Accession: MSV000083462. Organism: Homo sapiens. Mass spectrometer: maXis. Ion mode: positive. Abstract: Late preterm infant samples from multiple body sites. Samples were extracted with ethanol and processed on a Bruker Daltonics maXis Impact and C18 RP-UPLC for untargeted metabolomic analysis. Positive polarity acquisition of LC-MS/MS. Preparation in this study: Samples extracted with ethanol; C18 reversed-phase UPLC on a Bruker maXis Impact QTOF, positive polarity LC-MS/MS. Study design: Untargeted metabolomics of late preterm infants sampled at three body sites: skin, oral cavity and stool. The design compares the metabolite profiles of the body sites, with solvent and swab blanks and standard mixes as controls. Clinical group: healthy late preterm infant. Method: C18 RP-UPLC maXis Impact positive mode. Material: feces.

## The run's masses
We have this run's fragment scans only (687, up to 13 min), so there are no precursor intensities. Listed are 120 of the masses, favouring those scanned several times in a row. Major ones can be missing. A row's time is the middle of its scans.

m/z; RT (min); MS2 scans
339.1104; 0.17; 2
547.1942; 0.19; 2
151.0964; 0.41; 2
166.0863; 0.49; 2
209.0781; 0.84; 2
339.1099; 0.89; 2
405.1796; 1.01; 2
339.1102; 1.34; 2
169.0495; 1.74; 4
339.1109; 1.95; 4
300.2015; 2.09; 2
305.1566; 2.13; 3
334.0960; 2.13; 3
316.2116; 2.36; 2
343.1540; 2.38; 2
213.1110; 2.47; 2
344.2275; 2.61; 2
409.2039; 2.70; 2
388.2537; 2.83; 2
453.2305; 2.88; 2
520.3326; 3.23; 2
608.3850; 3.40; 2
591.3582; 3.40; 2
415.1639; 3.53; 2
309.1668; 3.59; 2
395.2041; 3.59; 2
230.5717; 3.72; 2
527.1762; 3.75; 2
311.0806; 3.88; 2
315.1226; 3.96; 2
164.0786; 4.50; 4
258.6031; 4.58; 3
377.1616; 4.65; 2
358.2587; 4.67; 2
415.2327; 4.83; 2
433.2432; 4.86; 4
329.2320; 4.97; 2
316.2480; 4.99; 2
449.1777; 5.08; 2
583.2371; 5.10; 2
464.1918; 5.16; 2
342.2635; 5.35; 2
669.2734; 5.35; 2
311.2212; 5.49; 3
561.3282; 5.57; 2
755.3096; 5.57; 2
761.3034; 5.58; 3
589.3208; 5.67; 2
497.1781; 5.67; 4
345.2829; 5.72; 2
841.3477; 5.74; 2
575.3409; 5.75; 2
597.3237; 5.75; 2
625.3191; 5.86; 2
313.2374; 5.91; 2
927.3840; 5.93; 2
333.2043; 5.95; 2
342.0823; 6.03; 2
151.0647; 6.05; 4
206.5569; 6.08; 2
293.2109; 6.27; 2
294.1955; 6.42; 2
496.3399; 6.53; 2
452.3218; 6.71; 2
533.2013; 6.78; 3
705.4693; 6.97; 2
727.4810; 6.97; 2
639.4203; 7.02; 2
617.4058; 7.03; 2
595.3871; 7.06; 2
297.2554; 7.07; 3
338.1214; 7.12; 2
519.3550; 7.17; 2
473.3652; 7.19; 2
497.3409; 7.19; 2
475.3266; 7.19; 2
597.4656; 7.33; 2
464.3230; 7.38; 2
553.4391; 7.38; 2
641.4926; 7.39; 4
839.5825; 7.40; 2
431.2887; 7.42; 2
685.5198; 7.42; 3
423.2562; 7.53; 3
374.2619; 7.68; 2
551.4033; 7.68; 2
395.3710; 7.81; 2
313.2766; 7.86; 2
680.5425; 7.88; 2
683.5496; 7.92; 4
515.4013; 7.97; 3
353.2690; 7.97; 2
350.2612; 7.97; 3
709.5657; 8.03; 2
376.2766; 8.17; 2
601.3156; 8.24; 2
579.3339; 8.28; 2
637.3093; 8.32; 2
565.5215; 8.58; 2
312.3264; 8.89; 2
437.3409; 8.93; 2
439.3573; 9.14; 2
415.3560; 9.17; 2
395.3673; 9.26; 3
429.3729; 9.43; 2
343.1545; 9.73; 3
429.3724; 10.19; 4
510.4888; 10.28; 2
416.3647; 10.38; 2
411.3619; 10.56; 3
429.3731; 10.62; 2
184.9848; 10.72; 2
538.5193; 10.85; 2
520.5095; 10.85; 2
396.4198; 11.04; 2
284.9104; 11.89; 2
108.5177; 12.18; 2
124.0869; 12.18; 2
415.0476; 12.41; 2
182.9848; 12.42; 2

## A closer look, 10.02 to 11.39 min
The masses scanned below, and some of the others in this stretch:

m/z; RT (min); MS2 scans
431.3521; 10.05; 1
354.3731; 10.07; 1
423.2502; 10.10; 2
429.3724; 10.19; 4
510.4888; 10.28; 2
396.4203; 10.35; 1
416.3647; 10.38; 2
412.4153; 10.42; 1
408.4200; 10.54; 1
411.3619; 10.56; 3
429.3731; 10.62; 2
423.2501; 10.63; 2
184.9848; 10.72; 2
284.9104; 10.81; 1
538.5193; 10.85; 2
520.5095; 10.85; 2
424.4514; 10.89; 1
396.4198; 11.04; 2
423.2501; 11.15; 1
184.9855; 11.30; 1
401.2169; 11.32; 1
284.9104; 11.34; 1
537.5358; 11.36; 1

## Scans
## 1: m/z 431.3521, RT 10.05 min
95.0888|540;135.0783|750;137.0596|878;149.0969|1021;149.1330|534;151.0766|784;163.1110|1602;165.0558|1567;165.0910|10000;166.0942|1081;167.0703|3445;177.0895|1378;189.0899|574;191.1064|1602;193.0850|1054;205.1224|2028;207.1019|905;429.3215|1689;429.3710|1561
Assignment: Ion formula probably C28H47O3+. This scan alone may not settle the call.
Peak assignments: m/z 137.0596 C8H9O2+; m/z 149.0969 C10H13O+; m/z 149.1330 C11H17+; m/z 163.1110 C11H15O+; m/z 165.0910 C10H13O2+; m/z 167.0703 C9H11O3+; m/z 189.0899 C12H13O2+; m/z 191.1064 C12H15O2+; m/z 193.0850 C11H13O3+; m/z 205.1224 C13H17O2+; m/z 207.1019 C12H15O3+
Candidates for C28H46O3 [M+H]+, with the chance of each: 7% CC1=C(C)C2=C(CCC(C)(CCCC(C)CCCC(C)CCCC(C)C)O2)C(=O)C1=O; 4% CC(=CCC1=C(O)C(C)=C(C)C(=O)C1=O)CCCC(C)CCCC(C)CCCC(C)C; 3% Cc1c(O)cc2c(c1C)OC(C)(CCCC(C)CCCC(C)CCCC(C)C)CC2=O; 86% other

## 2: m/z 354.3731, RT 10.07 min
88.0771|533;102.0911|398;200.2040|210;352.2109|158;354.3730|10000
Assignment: The ion is C23H48NO+. This scan alone may not settle the call.

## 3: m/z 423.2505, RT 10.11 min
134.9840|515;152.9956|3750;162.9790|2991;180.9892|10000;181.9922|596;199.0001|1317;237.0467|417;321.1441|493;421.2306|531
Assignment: [M+H]+ of C20H39O7P; best candidate, uncertain: dibutyl 2-dibutoxyphosphorylbutanedioate, CCCCOC(=O)CC(C(=O)OCCCC)P(=O)(OCCCC)OCCCC.
Peak assignments: m/z 134.9840 C3H4O4P+; m/z 152.9956 C3H6O5P+; m/z 162.9790 C4H4O5P+; m/z 180.9892 C4H6O6P+; m/z 199.0001 C4H8O7P+; m/z 321.1441 C14H26O6P+ loss of C6H14O
Candidates for C20H39O7P [M+H]+, with the chance of each: 64% dibutyl 2-dibutoxyphosphorylbutanedioate, CCCCOC(=O)CC(C(=O)OCCCC)P(=O)(OCCCC)OCCCC; 36% other

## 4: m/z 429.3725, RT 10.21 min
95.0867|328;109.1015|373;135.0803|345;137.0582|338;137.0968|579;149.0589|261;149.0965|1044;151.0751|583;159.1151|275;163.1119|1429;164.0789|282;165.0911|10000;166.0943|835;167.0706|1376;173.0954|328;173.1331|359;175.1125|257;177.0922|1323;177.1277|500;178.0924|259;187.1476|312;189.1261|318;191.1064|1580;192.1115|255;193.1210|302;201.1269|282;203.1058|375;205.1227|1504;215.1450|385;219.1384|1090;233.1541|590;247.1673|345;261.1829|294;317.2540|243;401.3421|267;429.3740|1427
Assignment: C29H49O2+; most likely C29H48O2 as [M+H]+. No structure assigned.
Peak assignments: m/z 137.0968 C9H13O+; m/z 149.0965 C10H13O+; m/z 151.0751 C9H11O2+; m/z 163.1119 C11H15O+; m/z 165.0911 C10H13O2+; m/z 177.1277 C12H17O+; m/z 191.1064 C12H15O2+; m/z 205.1227 C13H17O2+; m/z 219.1384 C14H19O2+; m/z 233.1541 C15H21O2+ loss of C14H28; m/z 429.3740 C29H49O2+ (precursor)

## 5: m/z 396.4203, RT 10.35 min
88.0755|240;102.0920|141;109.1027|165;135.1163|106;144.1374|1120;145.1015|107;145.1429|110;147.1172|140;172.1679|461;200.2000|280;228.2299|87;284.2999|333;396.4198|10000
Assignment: C26H54NO+; most likely C26H53NO as [M+H]+. No structure assigned. This scan alone may not settle the call.
Peak assignments: m/z 88.0755 C4H10NO+; m/z 102.0920 C5H12NO+; m/z 135.1163 C10H15+; m/z 144.1374 C8H18NO+; m/z 200.2000 C12H26NO+ loss of C14H28; m/z 396.4198 C26H54NO+ (precursor)
Candidates for C26H53NO [M+H]+, with the chance of each: 26% N-octyloctadecanamide, CCCCCCCCCCCCCCCCCC(=O)NCCCCCCCC; 13% N-hexadecyldecanamide, CCCCCCCCCCCCCCCCNC(=O)CCCCCCCCC; 9% 16-methyl-N-octylheptadecanamide, CCCCCCCCNC(=O)CCCCCCCCCCCCCCC(C)C; 5% N,N-dimethyltetracosanamide, CCCCCCCCCCCCCCCCCCCCCCCC(=O)N(C)C; 47% other

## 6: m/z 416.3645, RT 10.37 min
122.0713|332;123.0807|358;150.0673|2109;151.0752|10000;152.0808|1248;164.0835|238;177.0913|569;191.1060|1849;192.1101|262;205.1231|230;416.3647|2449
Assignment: Ranked ion formulas (unconfirmed): C24H51NO2P+, score 0.34.

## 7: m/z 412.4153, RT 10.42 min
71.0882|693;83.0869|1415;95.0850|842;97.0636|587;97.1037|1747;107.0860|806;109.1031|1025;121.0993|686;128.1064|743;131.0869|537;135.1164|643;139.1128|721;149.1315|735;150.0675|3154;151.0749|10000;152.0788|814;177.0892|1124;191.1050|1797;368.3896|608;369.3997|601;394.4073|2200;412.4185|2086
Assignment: Ranked ion formulas (unconfirmed): C26H54NO2+, score 0.89. If right, neutral C26H53NO2, [M+H]+. Under C26H54NO2+: fragment formulas: 368.3896 C24H50NO+, 149.1315 C11H17+, 135.1164 C10H15+, 128.1064 C7H14NO+, 107.0860 C8H11+, 95.0850 C7H11+.

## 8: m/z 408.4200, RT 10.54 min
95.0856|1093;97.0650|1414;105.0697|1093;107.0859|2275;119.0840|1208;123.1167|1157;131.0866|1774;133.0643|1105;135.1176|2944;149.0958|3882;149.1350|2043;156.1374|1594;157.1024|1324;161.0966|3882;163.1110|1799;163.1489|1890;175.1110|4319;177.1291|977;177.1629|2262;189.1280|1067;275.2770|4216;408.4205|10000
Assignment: Ion formula probably C27H54NO+. This scan alone may not settle the call.

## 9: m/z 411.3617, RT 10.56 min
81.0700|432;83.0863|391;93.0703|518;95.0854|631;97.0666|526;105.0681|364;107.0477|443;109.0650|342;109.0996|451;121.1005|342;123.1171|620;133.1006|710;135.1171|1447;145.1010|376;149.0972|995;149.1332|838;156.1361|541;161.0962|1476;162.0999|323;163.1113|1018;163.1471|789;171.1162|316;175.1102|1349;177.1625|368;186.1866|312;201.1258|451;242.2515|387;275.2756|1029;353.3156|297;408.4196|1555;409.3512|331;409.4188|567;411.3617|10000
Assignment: The ion is C29H47O+. This scan alone may not settle the call.

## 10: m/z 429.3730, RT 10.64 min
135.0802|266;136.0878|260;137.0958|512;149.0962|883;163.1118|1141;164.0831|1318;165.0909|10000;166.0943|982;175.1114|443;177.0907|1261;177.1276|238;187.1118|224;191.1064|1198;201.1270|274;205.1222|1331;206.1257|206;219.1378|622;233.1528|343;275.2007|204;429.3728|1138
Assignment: C29H49O2+; most likely C29H48O2 as [M+H]+. No structure assigned.
Peak assignments: m/z 137.0958 C9H13O+; m/z 149.0962 C10H13O+; m/z 163.1118 C11H15O+; m/z 164.0831 C10H12O2+•; m/z 165.0909 C10H13O2+; m/z 175.1114 C12H15O+; m/z 177.0907 C11H13O2+; m/z 191.1064 C12H15O2+; m/z 205.1222 C13H17O2+; m/z 219.1378 C14H19O2+; m/z 429.3728 C29H49O2+ (precursor)

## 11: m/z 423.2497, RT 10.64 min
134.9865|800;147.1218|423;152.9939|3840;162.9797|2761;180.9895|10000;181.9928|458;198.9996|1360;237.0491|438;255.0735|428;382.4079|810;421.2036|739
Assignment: [M+H]+ of C20H39O7P; best candidate, uncertain: dibutyl 2-dibutoxyphosphorylbutanedioate, CCCCOC(=O)CC(C(=O)OCCCC)P(=O)(OCCCC)OCCCC.
Peak assignments: m/z 152.9939 C3H6O5P+; m/z 162.9797 C4H4O5P+; m/z 180.9895 C4H6O6P+; m/z 198.9996 C4H8O7P+
Candidates for C20H39O7P [M+H]+, with the chance of each: 63% dibutyl 2-dibutoxyphosphorylbutanedioate, CCCCOC(=O)CC(C(=O)OCCCC)P(=O)(OCCCC)OCCCC; 37% other

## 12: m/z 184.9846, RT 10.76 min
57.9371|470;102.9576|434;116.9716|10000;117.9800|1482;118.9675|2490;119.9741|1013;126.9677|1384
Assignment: Likely inorganic or metal-containing ion.

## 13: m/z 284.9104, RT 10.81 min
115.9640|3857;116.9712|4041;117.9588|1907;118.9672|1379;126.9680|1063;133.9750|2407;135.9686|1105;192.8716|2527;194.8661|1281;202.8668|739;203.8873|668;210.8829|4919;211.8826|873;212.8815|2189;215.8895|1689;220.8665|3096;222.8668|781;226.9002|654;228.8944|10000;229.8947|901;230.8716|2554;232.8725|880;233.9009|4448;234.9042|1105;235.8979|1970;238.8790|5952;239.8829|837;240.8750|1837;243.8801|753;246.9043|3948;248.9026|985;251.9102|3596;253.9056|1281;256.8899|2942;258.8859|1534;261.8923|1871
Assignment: Likely inorganic or metal-containing ion.

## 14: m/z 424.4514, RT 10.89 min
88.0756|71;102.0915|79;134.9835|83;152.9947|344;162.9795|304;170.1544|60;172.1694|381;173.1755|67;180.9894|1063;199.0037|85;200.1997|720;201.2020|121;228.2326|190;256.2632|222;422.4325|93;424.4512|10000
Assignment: The ion is C28H58NO+. This scan alone may not settle the call.

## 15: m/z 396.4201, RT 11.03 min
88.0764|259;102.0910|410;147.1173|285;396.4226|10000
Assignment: [M+H]+ of C26H53NO; a weak lead is 4-docosylmorpholine, CCCCCCCCCCCCCCCCCCCCCCN1CCOCC1 or something close to it.
Peak assignments: m/z 88.0764 C4H10NO+; m/z 102.0910 C5H12NO+; m/z 396.4226 C26H54NO+ (precursor)

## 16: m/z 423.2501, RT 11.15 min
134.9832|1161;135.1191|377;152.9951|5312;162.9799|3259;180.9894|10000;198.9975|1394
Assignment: [M+H]+ of C20H39O7P; best candidate, uncertain: dibutyl 2-dibutoxyphosphorylbutanedioate, CCCCOC(=O)CC(C(=O)OCCCC)P(=O)(OCCCC)OCCCC.
Peak assignments: m/z 134.9832 C3H4O4P+; m/z 152.9951 C3H6O5P+; m/z 162.9799 C4H4O5P+; m/z 180.9894 C4H6O6P+
Candidates for C20H39O7P [M+H]+, with the chance of each: 64% dibutyl 2-dibutoxyphosphorylbutanedioate, CCCCOC(=O)CC(C(=O)OCCCC)P(=O)(OCCCC)OCCCC; 36% other

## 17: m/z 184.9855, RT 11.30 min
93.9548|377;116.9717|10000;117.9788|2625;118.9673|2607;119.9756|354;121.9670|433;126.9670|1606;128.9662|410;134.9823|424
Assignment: Likely inorganic or metal-containing ion.

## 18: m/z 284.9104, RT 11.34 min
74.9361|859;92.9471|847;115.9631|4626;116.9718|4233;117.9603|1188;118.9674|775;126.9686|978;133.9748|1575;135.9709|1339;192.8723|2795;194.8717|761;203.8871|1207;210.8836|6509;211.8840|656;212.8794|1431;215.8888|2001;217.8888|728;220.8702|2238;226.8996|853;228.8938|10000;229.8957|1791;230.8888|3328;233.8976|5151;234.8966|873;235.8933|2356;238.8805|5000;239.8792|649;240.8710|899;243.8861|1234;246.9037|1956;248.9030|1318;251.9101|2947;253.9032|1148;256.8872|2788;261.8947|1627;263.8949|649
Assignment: Likely inorganic or metal-containing ion.

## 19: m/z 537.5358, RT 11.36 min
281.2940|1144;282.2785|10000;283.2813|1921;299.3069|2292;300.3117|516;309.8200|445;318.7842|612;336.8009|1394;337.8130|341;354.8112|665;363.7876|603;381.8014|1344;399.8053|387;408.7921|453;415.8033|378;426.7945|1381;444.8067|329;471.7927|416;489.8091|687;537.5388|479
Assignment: [M+H]+ of C34H68N2O2; a weak lead is N-[2-(hexadecanoylamino)ethyl]hexadecanamide, CCCCCCCCCCCCCCCC(=O)NCCNC(=O)CCCCCCCCCCCCCCC or something close to it.
Peak assignments: m/z 281.2940 C18H37N2+; m/z 282.2785 C18H36NO+; m/z 299.3069 C18H39N2O+; m/z 537.5388 C34H69N2O2+ (precursor)

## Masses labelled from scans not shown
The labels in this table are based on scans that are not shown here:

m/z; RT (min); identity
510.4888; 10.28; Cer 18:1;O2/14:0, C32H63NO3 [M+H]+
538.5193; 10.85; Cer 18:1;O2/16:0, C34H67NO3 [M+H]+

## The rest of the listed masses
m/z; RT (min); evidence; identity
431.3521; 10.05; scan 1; tentatively C28H47O3+
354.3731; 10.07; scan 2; probably C23H48NO+
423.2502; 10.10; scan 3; tentatively dibutyl 2-dibutoxyphosphorylbutanedioate, C20H39O7P [M+H]+, usually a lab contaminant
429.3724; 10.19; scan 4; probably C29H48O2 [M+H]+
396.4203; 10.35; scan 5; probably C26H53NO [M+H]+
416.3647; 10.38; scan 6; unknown
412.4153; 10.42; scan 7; unknown
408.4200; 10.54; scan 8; tentatively C27H54NO+
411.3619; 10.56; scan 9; probably C29H47O+
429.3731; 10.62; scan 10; probably C29H48O2 [M+H]+
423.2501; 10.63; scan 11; tentatively dibutyl 2-dibutoxyphosphorylbutanedioate, C20H39O7P [M+H]+, usually a lab contaminant
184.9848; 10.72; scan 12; probably an inorganic or metal-containing ion
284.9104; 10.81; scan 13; probably an inorganic or metal-containing ion
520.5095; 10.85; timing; probably [M+H-H2O]+ of the molecule that gives 538.5193 (Cer 18:1;O2/16:0)
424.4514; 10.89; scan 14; probably C28H58NO+
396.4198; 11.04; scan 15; tentatively 4-docosylmorpholine or an isomer, C26H53NO [M+H]+
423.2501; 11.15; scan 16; tentatively dibutyl 2-dibutoxyphosphorylbutanedioate, C20H39O7P [M+H]+, usually a lab contaminant
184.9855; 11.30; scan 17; probably an inorganic or metal-containing ion
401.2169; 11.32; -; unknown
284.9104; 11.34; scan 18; probably an inorganic or metal-containing ion
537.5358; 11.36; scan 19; tentatively N-[2-(hexadecanoylamino)ethyl]hexadecanamide or an isomer, C34H68N2O2 [M+H]+, usually a lab contaminant

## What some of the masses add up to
- At 10.85 min, 2 masses probably come from one molecule, Cer 18:1;O2/16:0 (C34H67NO3): 538.5193 [M+H]+ and 520.5095 [M+H-H2O]+.